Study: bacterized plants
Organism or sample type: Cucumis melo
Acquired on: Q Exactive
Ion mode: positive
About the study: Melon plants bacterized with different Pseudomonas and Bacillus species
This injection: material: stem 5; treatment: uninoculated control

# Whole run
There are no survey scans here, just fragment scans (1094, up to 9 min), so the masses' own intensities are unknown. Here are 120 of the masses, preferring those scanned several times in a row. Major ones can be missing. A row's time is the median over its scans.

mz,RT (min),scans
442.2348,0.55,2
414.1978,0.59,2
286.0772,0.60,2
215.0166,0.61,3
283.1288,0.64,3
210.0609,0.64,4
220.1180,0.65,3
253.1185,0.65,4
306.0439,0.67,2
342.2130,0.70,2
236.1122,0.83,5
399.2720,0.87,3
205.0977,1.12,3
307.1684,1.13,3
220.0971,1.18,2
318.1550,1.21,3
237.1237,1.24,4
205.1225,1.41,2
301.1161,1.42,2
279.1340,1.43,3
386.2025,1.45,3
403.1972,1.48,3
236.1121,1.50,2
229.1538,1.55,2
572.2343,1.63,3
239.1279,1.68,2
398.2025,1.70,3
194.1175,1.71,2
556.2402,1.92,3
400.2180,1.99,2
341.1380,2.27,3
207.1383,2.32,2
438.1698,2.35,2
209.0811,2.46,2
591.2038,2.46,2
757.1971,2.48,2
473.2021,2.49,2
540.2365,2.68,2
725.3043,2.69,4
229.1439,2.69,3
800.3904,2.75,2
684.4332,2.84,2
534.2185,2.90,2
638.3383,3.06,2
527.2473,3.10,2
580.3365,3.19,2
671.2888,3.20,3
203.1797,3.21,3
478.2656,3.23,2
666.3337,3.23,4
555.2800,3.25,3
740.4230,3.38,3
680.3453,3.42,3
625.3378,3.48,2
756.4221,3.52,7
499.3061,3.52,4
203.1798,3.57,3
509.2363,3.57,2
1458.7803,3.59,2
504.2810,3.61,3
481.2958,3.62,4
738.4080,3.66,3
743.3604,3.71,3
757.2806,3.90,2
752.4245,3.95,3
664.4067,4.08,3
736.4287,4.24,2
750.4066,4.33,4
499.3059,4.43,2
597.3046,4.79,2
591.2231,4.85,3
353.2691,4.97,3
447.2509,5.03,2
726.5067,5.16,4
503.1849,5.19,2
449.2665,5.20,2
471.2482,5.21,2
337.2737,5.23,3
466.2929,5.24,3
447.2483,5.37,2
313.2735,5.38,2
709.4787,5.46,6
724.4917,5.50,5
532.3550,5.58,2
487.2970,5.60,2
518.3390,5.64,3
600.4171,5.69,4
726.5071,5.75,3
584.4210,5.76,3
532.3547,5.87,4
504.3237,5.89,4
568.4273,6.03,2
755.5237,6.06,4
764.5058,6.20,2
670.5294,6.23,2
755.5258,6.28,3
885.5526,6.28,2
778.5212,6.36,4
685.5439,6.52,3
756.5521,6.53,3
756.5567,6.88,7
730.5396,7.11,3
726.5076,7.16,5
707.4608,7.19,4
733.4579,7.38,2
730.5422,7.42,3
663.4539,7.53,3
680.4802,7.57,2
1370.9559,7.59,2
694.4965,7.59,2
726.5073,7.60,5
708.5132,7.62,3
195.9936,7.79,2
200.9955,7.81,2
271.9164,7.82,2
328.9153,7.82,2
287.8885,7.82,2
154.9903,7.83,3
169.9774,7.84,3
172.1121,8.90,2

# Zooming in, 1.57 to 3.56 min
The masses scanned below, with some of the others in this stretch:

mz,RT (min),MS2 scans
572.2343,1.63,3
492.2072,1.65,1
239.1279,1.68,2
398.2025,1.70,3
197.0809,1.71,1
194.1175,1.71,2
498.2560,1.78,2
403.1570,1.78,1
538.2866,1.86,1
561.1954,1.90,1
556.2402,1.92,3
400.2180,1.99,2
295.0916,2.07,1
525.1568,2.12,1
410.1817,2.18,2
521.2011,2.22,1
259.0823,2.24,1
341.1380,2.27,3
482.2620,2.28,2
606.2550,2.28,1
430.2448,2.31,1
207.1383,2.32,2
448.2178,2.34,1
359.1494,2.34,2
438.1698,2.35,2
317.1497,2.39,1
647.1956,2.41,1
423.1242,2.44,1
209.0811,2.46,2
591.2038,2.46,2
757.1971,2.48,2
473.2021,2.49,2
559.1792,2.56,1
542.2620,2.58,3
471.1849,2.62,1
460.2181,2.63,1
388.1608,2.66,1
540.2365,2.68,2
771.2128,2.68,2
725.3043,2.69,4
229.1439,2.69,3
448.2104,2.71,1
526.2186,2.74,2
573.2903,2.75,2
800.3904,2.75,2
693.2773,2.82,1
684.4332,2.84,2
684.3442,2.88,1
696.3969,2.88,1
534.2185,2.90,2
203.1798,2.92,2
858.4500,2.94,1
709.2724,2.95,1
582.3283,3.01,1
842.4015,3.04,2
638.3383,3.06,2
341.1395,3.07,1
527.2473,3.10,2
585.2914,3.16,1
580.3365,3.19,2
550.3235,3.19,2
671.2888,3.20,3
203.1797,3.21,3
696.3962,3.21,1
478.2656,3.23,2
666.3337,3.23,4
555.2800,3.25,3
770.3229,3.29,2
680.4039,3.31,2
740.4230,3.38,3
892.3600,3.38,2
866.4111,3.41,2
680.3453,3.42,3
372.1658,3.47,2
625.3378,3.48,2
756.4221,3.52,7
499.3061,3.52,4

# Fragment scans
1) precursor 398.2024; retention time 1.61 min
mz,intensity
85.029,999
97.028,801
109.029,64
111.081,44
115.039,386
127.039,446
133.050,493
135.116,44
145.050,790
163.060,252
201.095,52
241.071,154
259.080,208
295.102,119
[M+NH4]+ of C16H28O10; a weak lead is C=C(C)CCOC1OC(COC2OCC(O)C(O)C2O)C(O)C(O)C1O or something close to it.
Chance of each structure for C16H28O10 [M+NH4]+:
  C=C(C)CCOC1OC(COC2OCC(O)C(O)C2O)C(O)C(O)C1O, p=8%
  C=C(C)CCOC1OC(COC2OC(CO)C(O)C2O)C(O)C(O)C1O, p=5%
  CCC=CCOC1OC(COC2OCC(O)C(O)C2O)C(O)C(O)C1O, p=5%
  something else, p=82%
Peaks:
  85.029 C4H5O2+
  97.028 C5H5O2+
  109.029 C6H5O2+
  111.081 C7H11O+
  115.039 C5H7O3+
  127.039 C6H7O3+
  133.050 C5H9O4+
  135.116 C10H15+
  145.050 C6H9O4+
  163.060 C6H11O5+
  295.102 C11H19O9+

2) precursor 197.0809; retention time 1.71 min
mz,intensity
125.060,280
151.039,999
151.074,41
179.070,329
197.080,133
The ion is C10H13O4+. Likely class: Organooxygen compounds.
Peaks:
  125.060 C7H9O2+ loss of C3H4O2
  151.039 C8H7O3+ loss of C2H6O
  151.074 C9H11O2+ loss of CH2O2
  179.070 C10H11O3+ loss of H2O
  197.080 C10H13O4+ (precursor)

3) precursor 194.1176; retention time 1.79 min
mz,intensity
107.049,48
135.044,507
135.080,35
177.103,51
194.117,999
The ion is C11H16NO2+. A better scan would help confirm this.
Peaks:
  107.049 C7H7O+ loss of C4H9NO
  135.044 C8H7O2+ loss of C3H9N
  135.080 C9H11O+ loss of C2H5NO
  194.117 C11H16NO2+ (precursor)

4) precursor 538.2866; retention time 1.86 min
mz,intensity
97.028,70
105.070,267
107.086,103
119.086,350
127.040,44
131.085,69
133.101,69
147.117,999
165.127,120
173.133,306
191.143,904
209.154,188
Ion C24H44NO12+, likely [M+NH4]+ of C24H40O12; structure open.
Peaks:
  97.028 C5H5O2+
  105.070 C8H9+
  107.086 C8H11+
  119.086 C9H11+
  127.040 C6H7O3+
  131.085 C10H11+
  133.101 C10H13+
  147.117 C11H15+
  165.127 C11H17O+
  173.133 C13H17+
  191.143 C13H19O+
  209.154 C13H21O2+

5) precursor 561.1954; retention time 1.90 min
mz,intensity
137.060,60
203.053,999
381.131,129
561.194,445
[M+Na]+ of C26H34O12; probably Tanegoside (Not validated), COc1cc(C2OCC(C(OC3OC(CO)C(O)C(O)C3O)c3ccc(O)c(OC)c3)C2CO)ccc1O or a near isomer. Likely class: Lignan glycosides.
Chance of each structure for C26H34O12 [M+Na]+:
  Tanegoside (Not validated), COc1cc(C2OCC(C(OC3OC(CO)C(O)C(O)C3O)c3ccc(O)c(OC)c3)C2CO)ccc1O, p=18%
  something else, p=82%
Peaks:
  137.060 C8H9O2+
  203.053 C6H12NaO6+
  381.131 C20H22NaO6+
  561.194 C26H34NaO12+ (precursor)

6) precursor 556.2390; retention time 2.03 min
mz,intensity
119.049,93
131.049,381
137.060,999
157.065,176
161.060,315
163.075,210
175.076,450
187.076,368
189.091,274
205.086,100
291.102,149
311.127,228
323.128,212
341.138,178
Comes out with scan 5, and together they fit one molecule, C26H34O12, as [M+Na]+ there and [M+NH4]+ here. Going by this scan only: [M+NH4]+ of C26H34O12; a weak lead is COc1cc(C(OC2OC(CO)C(O)C(O)C2O)C(CO)Oc2ccc(C=CCO)cc2OC)ccc1O or something close to it.
Peaks:
  119.049 C8H7O+
  131.049 C9H7O+
  137.060 C8H9O2+
  157.065 C11H9O+
  161.060 C10H9O2+
  163.075 C10H11O2+
  175.076 C11H11O2+
  187.076 C12H11O2+
  189.091 C12H13O2+
  205.086 C12H13O3+
  291.102 C19H15O3+

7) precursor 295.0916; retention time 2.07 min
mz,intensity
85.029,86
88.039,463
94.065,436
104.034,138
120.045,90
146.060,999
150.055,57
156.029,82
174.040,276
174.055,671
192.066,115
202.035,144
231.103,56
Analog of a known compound (CC(=O)NC(CC(=O)c1ccccc1N)C(=O)O); mass difference +43.9898, +CO2. Ion C13H15N2O6+, neutral C13H14N2O6. Most simply a carboxyl group added, position undetermined. Treat the relationship as a lead only.
Peaks:
  88.039 C3H6NO2+
  94.065 C6H8N+
  104.034 C3H6NO3+
  120.045 C7H6NO+
  146.060 C9H8NO+
  150.055 C8H8NO2+
  174.040 C6H8NO5+
  174.055 C10H8NO2+
  192.066 C10H10NO3+
  202.035 C7H8NO6+ loss of C6H7N

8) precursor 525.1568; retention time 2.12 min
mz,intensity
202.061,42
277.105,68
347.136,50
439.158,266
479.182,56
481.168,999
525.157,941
Ion C22H30NaO13+, likely [M+Na]+ of C22H30O13; structure open.
Chance of each structure for C22H30O13 [M+Na]+:
  COc1cc(C=CCO)ccc1OC(CO)COC1OC(COC(=O)CC(=O)O)C(O)C(O)C1O (in silico), p=10%
  something else, p=90%
Peaks:
  277.105 C13H18NaO5+
  439.158 C19H28NaO10+ loss of C3H2O3
  481.168 C21H30NaO11+ loss of CO2
  525.157 C22H30NaO13+ (precursor)

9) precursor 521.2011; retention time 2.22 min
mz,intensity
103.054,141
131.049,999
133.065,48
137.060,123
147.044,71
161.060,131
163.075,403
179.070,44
The ion is C26H33O11+.
Peaks:
  103.054 C8H7+
  131.049 C9H7O+
  133.065 C9H9O+
  137.060 C8H9O2+
  147.044 C9H7O2+
  161.060 C10H9O2+
  163.075 C10H11O2+
  179.070 C10H11O3+

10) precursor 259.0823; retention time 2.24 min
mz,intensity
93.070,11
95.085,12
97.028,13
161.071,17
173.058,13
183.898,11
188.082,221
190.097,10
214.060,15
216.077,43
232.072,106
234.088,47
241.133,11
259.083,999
Ion C12H11N4O3+, likely [M+H]+ of C12H10N4O3; structure open. Likely class: Pteridines and derivatives.
Chance of each structure for C12H10N4O3 [M+H]+:
  8-methoxy-7-methyl-1H-benzo[g]pteridine-2,4-dione, COc1cc2nc3[nH]c(=O)[nH]c(=O)c3nc2cc1C, p=12%
  Cc1cc2[nH]c3nc(=O)[nH]c(=O)c-3nc2c(O)c1C (in silico), p=7%
  something else, p=81%
Peaks:
  97.028 C5H5O2+
  161.071 C9H9N2O+ loss of C3H2N2O2
  188.082 C10H10N3O+ loss of C2HNO2
  214.060 C11H8N3O2+ loss of CH3NO
  216.077 C11H10N3O2+ loss of HNCO
  232.072 C11H10N3O3+ loss of HCN
  259.083 C12H11N4O3+ (precursor)

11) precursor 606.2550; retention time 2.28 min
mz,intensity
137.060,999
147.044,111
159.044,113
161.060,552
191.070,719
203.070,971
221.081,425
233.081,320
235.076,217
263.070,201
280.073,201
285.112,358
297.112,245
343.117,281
Ion C30H40NO12+, likely [M+NH4]+ of C30H36O12; structure open.
Peaks:
  137.060 C8H9O2+
  147.044 C9H7O2+
  159.044 C10H7O2+
  161.060 C10H9O2+
  191.070 C11H11O3+
  203.070 C12H11O3+
  221.081 C12H13O4+
  233.081 C13H13O4+
  235.076 C16H11O2+
  263.070 C17H11O3+
  280.073 C17H12O4+•
  285.112 C17H17O4+
  297.112 C18H17O4+
  343.117 C19H19O6+

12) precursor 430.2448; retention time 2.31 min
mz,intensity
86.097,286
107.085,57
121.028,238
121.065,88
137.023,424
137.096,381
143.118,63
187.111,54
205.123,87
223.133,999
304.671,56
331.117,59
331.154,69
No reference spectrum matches. Formula candidates: C22H32N5O4+ 0.10. Fragments with one fitting formula: 143.118 C7H15N2O+, 107.085 C8H11+, 86.097 C5H12N+.

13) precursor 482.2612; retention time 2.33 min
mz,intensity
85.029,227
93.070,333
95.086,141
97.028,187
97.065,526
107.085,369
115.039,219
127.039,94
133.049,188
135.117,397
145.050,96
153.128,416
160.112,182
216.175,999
Ion formula probably C21H40NO11+.
Peaks:
  85.029 C4H5O2+
  93.070 C7H9+
  95.086 C7H11+
  97.028 C5H5O2+
  97.065 C6H9O+
  107.085 C8H11+
  115.039 C5H7O3+
  127.039 C6H7O3+
  133.049 C5H9O4+
  135.117 C10H15+
  145.050 C6H9O4+
  153.128 C10H17O+
  160.112 C11H14N+
  216.175 C15H22N+

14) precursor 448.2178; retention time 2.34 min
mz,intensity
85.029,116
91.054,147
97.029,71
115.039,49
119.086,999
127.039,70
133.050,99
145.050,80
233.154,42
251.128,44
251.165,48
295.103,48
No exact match. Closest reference: Rosarin, OCC1OC(OCC2OC(OCC=Cc3ccccc3)C(O)C(O)C2O)C(O)C1O ([M+NH4]+ 446.2021), shifted by +2.0157 (+H2). That gives C20H30O10 ([M+NH4]+). The formula is firmer than the structure.
Peaks:
  85.029 C4H5O2+
  91.054 C7H7+
  97.029 C5H5O2+
  119.086 C9H11+
  127.039 C6H7O3+
  133.050 C5H9O4+
  145.050 C6H9O4+
  251.128 C14H19O4+

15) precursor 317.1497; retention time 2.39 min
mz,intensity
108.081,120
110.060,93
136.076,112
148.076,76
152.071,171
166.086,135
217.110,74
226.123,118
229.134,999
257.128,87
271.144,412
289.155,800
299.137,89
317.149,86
The ion is C17H21N2O4+.
Peaks:
  108.081 C7H10N+
  110.060 C6H8NO+
  136.076 C8H10NO+
  148.076 C9H10NO+
  152.071 C8H10NO2+
  166.086 C9H12NO2+
  226.123 C15H16NO+ loss of C2H5NO3
  229.134 C14H17N2O+ loss of C3H4O3
  257.128 C15H17N2O2+ loss of C2H4O2
  271.144 C16H19N2O2+ loss of CH2O2
  289.155 C16H21N2O3+ loss of CO
  317.149 C17H21N2O4+ (precursor)

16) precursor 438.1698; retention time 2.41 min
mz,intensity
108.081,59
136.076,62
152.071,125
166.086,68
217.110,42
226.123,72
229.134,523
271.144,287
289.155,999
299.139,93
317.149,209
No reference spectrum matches. Formula candidates: C20H28N3O6S+ 0.39. Fragments with one fitting formula: 108.081 C7H10N+.

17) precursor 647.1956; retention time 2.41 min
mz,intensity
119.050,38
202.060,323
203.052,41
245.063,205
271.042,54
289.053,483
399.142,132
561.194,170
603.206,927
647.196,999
Ion C29H36NaO15+, likely [M+Na]+ of C29H36O15; structure open.
Chance of each structure for C29H36O15 [M+Na]+:
  COc1cc(C(OC2OC(COC(=O)CC(=O)O)C(O)C(O)C2O)C(CO)Oc2ccc(C=CCO)cc2OC)ccc1O (in silico), p=17%
  something else, p=83%
Peaks:
  119.050 C8H7O+
  202.060 C10H11NaO3+•
  203.052 C6H12NaO6+
  245.063 C8H14NaO7+
  271.042 C9H12NaO8+
  289.053 C9H14NaO9+
  561.194 C26H34NaO12+ loss of C3H2O3
  603.206 C28H36NaO13+ loss of CO2
  647.196 C29H36NaO15+ (precursor)

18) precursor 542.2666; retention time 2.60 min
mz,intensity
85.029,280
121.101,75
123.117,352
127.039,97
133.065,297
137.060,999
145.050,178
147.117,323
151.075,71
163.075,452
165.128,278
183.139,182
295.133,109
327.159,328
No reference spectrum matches. Formula candidates: C30H41NO6P+ 0.32. Fragments with one fitting formula: 165.128 C11H17O+, 147.117 C11H15+, 123.117 C9H15+, 121.101 C9H13+, 85.029 C4H5O2+.

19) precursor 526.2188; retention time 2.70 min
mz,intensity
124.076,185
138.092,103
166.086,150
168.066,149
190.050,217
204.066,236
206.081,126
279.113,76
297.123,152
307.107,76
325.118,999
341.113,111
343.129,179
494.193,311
Ion C27H32N3O8+, likely [M+H]+ of C27H31N3O8; structure open.
Peaks:
  124.076 C7H10NO+
  138.092 C8H12NO+
  166.086 C9H12NO2+
  168.066 C8H10NO3+
  190.050 C10H8NO3+
  204.066 C11H10NO3+
  206.081 C11H12NO3+
  279.113 C17H15N2O2+
  297.123 C17H17N2O3+
  307.107 C18H15N2O3+
  325.118 C18H17N2O4+
  341.113 C18H17N2O5+
  343.129 C18H19N2O5+
  494.193 C26H28N3O7+ loss of CH4O

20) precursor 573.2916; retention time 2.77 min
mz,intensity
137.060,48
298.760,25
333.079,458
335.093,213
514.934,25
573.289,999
Ion C26H46NaO12+, likely [M+Na]+ of C26H46O12; structure open.
Peaks:
  137.060 C8H9O2+
  333.079 C11H18NaO10+
  335.093 C11H20NaO10+
  573.289 C26H46NaO12+ (precursor)

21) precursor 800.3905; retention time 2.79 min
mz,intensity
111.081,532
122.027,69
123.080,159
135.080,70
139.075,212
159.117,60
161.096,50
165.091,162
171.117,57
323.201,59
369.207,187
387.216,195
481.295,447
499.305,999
Ion formula probably C39H62NO14S+.
Peaks:
  111.081 C7H11O+
  122.027 C3H8NO2S+
  123.080 C8H11O+
  135.080 C9H11O+
  139.075 C8H11O2+
  159.117 C12H15+
  161.096 C11H13O+
  165.091 C10H13O2+
  171.117 C13H15+
  323.201 C22H27O2+
  369.207 C23H29O4+
  481.295 C30H41O5+
  499.305 C30H43O6+

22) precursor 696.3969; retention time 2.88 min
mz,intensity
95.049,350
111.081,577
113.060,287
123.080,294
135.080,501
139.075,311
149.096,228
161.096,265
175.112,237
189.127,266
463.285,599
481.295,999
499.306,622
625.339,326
Ion C36H58NO12+, likely [M+NH4]+ of C36H54O12; structure open. Likely class: Steroids and steroid derivatives.
Chance of each structure for C36H54O12 [M+NH4]+:
  arvenin III, CC(C)(O)C=CC(=O)C(C)(O)C1C(O)CC2(C)C3CC=C4C(CC(OC5OC(CO)C(O)C(O)C5O)C(=O)C4(C)C)C3(C)C(=O)CC12C, p=12%
  something else, p=88%
Peaks:
  95.049 C6H7O+
  111.081 C7H11O+
  113.060 C6H9O2+
  123.080 C8H11O+
  135.080 C9H11O+
  139.075 C8H11O2+
  149.096 C10H13O+
  161.096 C11H13O+
  175.112 C12H15O+
  189.127 C13H17O+
  499.306 C30H43O6+
  625.339 C36H49O9+

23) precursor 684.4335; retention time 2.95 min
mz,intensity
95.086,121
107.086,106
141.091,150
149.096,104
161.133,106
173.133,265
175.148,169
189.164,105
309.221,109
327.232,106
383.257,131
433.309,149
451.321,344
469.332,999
Ion C36H62NO11+, likely [M+NH4]+ of C36H58O11; structure open. Some main peaks are unassigned, so the spectrum may be mixed.

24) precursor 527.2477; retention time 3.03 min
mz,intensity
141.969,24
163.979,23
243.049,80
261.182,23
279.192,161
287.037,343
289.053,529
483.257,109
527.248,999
Ion C24H40NaO11+, likely [M+Na]+ of C24H40O11; structure open.
Peaks:
  261.182 C15H26NaO2+
  279.192 C15H28NaO3+
  287.037 C9H12NaO9+
  289.053 C9H14NaO9+
  483.257 C23H40NaO9+ loss of CO2
  527.248 C24H40NaO11+ (precursor)

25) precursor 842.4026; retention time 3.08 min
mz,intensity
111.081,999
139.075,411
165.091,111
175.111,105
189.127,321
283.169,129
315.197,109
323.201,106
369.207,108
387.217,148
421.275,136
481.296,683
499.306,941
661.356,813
Ion formula probably C41H64NO15S+.
Peaks:
  111.081 C7H11O+
  139.075 C8H11O2+
  165.091 C10H13O2+
  175.111 C12H15O+
  189.127 C13H17O+
  283.169 C19H23O2+
  315.197 C20H27O3+
  323.201 C22H27O2+
  369.207 C23H29O4+

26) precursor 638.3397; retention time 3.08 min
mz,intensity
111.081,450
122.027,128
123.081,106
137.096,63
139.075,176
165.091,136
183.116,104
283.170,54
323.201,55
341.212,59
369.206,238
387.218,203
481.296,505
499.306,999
Ion C33H52NO9S+, likely [M+H]+ of C33H51NO9S; structure open.
Chance of each structure for C33H51NO9S [M+H]+:
  CC1(C)C(=O)C(O)CC2C1=CCC1C2(C)C(=O)CC2(C)C(C(C)(O)C(=O)CC(SCC(N)C(=O)O)C(C)(C)O)C(O)CC12C (in silico), p=14%
  something else, p=86%
Peaks:
  111.081 C7H11O+
  122.027 C3H8NO2S+
  123.081 C8H11O+
  137.096 C9H13O+
  139.075 C8H11O2+
  165.091 C10H13O2+
  183.116 C14H15+
  283.170 C19H23O2+
  323.201 C22H27O2+
  341.212 C22H29O3+
  369.206 C23H29O4+
  499.306 C30H43O6+

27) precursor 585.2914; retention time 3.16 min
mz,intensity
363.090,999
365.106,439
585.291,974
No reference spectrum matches. Formula candidates: C29H45O12+ 0.46.

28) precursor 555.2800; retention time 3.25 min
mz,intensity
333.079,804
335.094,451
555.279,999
Ion C26H44NaO11+, likely [M+Na]+ of C26H44O11; structure open.
Peaks:
  333.079 C11H18NaO10+
  335.094 C11H20NaO10+
  555.279 C26H44NaO11+ (precursor)

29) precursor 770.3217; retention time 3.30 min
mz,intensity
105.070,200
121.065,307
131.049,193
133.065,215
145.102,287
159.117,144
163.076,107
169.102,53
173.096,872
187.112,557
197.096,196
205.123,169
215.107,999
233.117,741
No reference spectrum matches. No confident formula. Fragments with one fitting formula: 169.102 C13H13+, 159.117 C12H15+, 145.102 C11H13+, 105.070 C8H9+.

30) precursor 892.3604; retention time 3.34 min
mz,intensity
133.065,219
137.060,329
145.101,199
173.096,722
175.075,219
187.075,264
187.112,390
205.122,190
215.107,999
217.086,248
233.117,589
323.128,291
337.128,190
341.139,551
Ion formula probably C43H58NO19+. A better scan would help confirm this.
Peaks:
  133.065 C9H9O+
  137.060 C8H9O2+
  145.101 C11H13+
  173.096 C12H13O+
  175.075 C11H11O2+
  187.075 C12H11O2+
  187.112 C13H15O+
  205.122 C13H17O2+
  215.107 C14H15O2+
  217.086 C13H13O3+
  233.117 C14H17O3+
  323.128 C20H19O4+
  337.128 C17H21O7+
  341.139 C20H21O5+

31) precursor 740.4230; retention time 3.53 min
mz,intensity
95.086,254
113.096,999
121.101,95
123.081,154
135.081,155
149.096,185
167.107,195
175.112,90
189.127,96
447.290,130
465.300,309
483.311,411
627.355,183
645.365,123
[M+NH4]+ of C38H58O13; probably Arvenin II, CC(=O)OC(C)(C)CCC(=O)C(C)(O)C1C(O)CC2(C)C3CC=C4C(CC(OC5OC(CO)C(O)C(O)C5O)C(=O)C4(C)C)C3(C)C(=O)CC12C or a near isomer. Likely class: Steroids and steroid derivatives.
Chance of each structure for C38H58O13 [M+NH4]+:
  Arvenin II, CC(=O)OC(C)(C)CCC(=O)C(C)(O)C1C(O)CC2(C)C3CC=C4C(CC(OC5OC(CO)C(O)C(O)C5O)C(=O)C4(C)C)C3(C)C(=O)CC12C, p=13%
  something else, p=87%
Peaks:
  95.086 C7H11+
  113.096 C7H13O+
  121.101 C9H13+
  123.081 C8H11O+
  135.081 C9H11O+
  149.096 C10H13O+
  167.107 C10H15O2+
  175.112 C12H15O+
  189.127 C13H17O+
  483.311 C30H43O5+
  627.355 C36H51O9+
  645.365 C36H53O10+

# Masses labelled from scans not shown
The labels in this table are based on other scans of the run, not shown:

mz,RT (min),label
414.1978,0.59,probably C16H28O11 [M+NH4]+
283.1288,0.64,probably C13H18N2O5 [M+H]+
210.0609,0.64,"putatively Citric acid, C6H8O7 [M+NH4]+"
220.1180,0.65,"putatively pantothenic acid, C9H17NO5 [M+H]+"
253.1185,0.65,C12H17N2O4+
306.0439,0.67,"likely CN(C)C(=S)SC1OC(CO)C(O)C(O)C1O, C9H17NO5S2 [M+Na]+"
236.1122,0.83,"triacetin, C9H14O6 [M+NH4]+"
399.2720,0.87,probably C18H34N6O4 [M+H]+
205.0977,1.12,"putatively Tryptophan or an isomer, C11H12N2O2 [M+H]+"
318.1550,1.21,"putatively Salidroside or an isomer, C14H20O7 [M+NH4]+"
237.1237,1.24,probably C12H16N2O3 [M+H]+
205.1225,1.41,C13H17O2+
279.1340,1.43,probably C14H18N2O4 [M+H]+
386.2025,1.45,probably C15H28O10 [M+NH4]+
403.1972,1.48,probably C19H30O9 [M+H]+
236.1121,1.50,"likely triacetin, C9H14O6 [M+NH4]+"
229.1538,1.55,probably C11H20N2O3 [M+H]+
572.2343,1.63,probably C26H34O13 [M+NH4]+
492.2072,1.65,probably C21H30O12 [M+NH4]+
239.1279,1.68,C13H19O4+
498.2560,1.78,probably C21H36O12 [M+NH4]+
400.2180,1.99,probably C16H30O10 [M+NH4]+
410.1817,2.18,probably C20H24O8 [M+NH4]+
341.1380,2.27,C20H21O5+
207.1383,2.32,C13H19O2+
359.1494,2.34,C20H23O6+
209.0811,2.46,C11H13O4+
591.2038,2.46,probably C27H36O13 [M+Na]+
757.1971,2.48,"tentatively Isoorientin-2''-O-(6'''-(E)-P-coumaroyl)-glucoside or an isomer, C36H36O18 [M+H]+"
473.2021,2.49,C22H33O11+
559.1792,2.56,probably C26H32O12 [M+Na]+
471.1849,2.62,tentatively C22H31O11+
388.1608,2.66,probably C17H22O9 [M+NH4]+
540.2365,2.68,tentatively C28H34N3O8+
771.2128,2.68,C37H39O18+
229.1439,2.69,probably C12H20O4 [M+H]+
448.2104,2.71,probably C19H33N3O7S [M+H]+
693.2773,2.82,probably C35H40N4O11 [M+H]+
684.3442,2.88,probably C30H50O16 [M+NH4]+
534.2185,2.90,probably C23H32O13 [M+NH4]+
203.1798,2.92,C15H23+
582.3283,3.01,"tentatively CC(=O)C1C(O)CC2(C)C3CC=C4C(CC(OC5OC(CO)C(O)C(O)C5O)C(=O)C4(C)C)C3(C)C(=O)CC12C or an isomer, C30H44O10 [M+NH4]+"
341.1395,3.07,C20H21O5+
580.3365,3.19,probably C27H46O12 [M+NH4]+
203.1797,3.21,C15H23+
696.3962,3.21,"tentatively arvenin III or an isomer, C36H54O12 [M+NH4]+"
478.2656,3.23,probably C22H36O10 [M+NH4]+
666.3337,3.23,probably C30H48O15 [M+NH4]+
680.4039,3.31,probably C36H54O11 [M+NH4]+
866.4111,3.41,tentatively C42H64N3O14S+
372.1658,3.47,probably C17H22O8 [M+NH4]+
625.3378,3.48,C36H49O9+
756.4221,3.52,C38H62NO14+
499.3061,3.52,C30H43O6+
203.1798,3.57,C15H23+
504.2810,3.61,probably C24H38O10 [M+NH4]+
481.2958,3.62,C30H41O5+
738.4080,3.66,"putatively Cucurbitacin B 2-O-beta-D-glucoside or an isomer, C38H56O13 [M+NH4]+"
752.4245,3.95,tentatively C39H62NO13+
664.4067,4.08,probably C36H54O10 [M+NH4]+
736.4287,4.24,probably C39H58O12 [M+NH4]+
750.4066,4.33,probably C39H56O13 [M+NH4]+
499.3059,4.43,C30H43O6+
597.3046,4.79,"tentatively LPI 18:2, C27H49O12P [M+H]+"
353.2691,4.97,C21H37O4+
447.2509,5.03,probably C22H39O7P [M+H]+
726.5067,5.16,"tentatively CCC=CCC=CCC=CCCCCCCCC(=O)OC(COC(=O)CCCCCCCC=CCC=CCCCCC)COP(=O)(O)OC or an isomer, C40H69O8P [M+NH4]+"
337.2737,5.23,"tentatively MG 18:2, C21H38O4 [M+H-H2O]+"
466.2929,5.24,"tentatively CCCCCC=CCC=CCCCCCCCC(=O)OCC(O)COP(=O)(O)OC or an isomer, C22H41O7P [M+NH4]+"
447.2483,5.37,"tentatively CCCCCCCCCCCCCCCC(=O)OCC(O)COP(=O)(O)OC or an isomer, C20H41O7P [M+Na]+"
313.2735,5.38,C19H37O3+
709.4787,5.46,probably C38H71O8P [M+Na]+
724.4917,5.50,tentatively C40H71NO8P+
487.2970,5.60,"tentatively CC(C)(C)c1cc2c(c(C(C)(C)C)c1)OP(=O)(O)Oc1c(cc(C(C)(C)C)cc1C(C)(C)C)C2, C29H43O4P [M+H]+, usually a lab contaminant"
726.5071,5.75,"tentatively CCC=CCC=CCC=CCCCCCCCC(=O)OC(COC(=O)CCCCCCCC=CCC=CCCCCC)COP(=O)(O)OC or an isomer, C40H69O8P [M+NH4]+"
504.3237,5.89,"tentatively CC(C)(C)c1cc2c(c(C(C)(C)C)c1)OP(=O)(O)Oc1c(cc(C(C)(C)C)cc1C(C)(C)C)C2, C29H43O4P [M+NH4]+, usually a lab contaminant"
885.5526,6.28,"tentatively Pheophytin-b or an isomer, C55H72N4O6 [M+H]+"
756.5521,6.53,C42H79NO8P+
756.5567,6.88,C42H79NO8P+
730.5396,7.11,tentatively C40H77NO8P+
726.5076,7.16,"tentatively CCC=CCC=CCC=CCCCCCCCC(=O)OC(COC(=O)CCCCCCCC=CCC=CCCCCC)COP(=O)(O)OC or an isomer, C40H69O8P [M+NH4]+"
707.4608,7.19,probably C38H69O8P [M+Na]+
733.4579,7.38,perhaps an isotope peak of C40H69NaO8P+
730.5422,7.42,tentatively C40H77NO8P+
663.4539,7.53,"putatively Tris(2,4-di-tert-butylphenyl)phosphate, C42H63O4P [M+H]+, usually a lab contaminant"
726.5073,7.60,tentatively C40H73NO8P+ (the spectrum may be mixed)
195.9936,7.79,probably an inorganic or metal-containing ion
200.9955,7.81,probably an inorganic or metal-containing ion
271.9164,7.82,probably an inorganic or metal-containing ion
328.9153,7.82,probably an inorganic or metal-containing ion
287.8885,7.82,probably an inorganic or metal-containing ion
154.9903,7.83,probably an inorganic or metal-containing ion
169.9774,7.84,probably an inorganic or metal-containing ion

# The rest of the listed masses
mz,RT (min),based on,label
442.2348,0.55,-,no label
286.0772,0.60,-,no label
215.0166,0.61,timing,probably [M+Na]+ of the molecule that gives 210.0609 (putatively Citric acid)
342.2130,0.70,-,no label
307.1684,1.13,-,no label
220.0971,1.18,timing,probably [M+H-NH3]+ of the molecule that gives 237.1237 (C12H16N2O3)
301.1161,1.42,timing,probably [M+Na]+ of the molecule that gives 279.1340 (C14H18N2O4)
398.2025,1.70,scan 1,"tentatively C=C(C)CCOC1OC(COC2OCC(O)C(O)C2O)C(O)C(O)C1O or an isomer, C16H28O10 [M+NH4]+"
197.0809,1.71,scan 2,C10H13O4+
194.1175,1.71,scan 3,probably C11H16NO2+
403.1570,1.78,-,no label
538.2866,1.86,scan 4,probably C24H40O12 [M+NH4]+
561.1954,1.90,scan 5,"likely Tanegoside (Not validated) or an isomer, C26H34O12 [M+Na]+"
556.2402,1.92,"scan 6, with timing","tentatively COc1cc(C(OC2OC(CO)C(O)C(O)C2O)C(CO)Oc2ccc(C=CCO)cc2OC)ccc1O or an isomer, C26H34O12 [M+NH4]+, though it may just be [M+NH4]+ of the molecule that gives 561.1954 (likely Tanegoside (Not validated) or an isomer)"
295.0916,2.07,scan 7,C13H15N2O6+
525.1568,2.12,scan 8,probably C22H30O13 [M+Na]+
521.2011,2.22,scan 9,C26H33O11+
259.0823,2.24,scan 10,probably C12H10N4O3 [M+H]+
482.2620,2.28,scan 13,tentatively C21H40NO11+
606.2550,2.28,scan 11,probably C30H36O12 [M+NH4]+
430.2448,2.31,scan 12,no label
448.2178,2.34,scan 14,probably C20H30O10 [M+NH4]+
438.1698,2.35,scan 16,no label
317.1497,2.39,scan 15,C17H21N2O4+
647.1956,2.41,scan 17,probably C29H36O15 [M+Na]+
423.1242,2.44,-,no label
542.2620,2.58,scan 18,no label
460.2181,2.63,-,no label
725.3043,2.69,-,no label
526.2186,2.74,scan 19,probably C27H31N3O8 [M+H]+
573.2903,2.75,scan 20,probably C26H46O12 [M+Na]+
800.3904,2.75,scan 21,tentatively C39H62NO14S+
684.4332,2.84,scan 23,probably C36H58O11 [M+NH4]+ (the spectrum may be mixed)
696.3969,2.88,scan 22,probably C36H54O12 [M+NH4]+
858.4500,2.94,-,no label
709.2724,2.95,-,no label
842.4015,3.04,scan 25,tentatively C41H64NO15S+
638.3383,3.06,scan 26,probably C33H51NO9S [M+H]+
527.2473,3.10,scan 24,probably C24H40O11 [M+Na]+
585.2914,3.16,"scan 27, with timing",probably [M+Na]+ of the molecule that gives 580.3365 (C27H46O12)
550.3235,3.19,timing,probably [M+NH4]+ of the molecule that gives 555.2800 (C26H44O11)
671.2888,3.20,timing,probably [M+Na]+ of the molecule that gives 666.3337 (C30H48O15)
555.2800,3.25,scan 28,probably C26H44O11 [M+Na]+
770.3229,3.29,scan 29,no label
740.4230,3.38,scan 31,"likely Arvenin II or an isomer, C38H58O13 [M+NH4]+"
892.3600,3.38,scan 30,tentatively C43H58NO19+
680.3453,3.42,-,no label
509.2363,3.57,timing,probably [M+Na]+ of the molecule that gives 504.2810 (C24H38O10)
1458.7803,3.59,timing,probably [2M+NH4]+ of the molecule that gives 738.4080 (putatively Cucurbitacin B 2-O-beta-D-glucoside or an isomer)
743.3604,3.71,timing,probably [M+Na]+ of the molecule that gives 738.4080 (putatively Cucurbitacin B 2-O-beta-D-glucoside or an isomer)
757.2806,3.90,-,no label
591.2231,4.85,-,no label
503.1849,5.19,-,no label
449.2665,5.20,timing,probably [M+H]+ of the molecule that gives 466.2929 (tentatively CCCCCC=CCC=CCCCCCCCC(=O)OCC(O)COP(=O)(O)OC or an isomer)
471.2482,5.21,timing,probably [M+Na]+ of the molecule that gives 466.2929 (tentatively CCCCCC=CCC=CCCCCCCCC(=O)OCC(O)COP(=O)(O)OC or an isomer)
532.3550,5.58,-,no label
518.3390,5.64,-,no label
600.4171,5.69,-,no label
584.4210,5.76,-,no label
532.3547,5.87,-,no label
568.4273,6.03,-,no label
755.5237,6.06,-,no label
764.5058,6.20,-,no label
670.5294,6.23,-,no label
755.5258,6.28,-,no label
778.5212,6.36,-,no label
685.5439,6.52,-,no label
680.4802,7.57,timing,"probably [M+NH4]+ of the molecule that gives 663.4539 (putatively Tris(2,4-di-tert-butylphenyl)phosphate), usually a lab contaminant"
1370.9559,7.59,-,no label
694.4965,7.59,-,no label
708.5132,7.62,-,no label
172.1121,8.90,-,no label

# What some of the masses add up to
- At 0.64 min, 2 masses probably come from one molecule, putatively Citric acid (C6H8O7): 210.0609 [M+NH4]+ and 215.0166 [M+Na]+.
- At 1.24 min, 2 masses probably come from one molecule, C12H16N2O3: 237.1237 [M+H]+ and 220.0971 [M+H-NH3]+.
- At 1.43 min, 2 masses probably come from one molecule, C14H18N2O4: 279.1340 [M+H]+ and 301.1161 [M+Na]+.
- At 3.19 min, 2 masses probably come from one molecule, C27H46O12: 580.3365 [M+NH4]+ and 585.2914 [M+Na]+.
- At 3.23 min, 2 masses probably come from one molecule, C30H48O15: 666.3337 [M+NH4]+ and 671.2888 [M+Na]+.
- At 3.25 min, 2 masses probably come from one molecule, C26H44O11: 555.2800 [M+Na]+ and 550.3235 [M+NH4]+.
- At 3.61 min, 2 masses probably come from one molecule, C24H38O10: 504.2810 [M+NH4]+ and 509.2363 [M+Na]+.
- At 3.66 min, 3 masses probably come from one molecule, putatively Cucurbitacin B 2-O-beta-D-glucoside or an isomer (C38H56O13): 738.4080 [M+NH4]+, 743.3604 [M+Na]+ and 1458.7803 [2M+NH4]+.
- At 5.24 min, 3 masses probably come from one molecule, tentatively CCCCCC=CCC=CCCCCCCCC(=O)OCC(O)COP(=O)(O)OC or an isomer (C22H41O7P): 466.2929 [M+NH4]+, 449.2665 [M+H]+ and 471.2482 [M+Na]+.
- At 7.53 min, 2 masses probably come from one molecule, putatively Tris(2,4-di-tert-butylphenyl)phosphate (C42H63O4P), usually a lab contaminant: 663.4539 [M+H]+ and 680.4802 [M+NH4]+.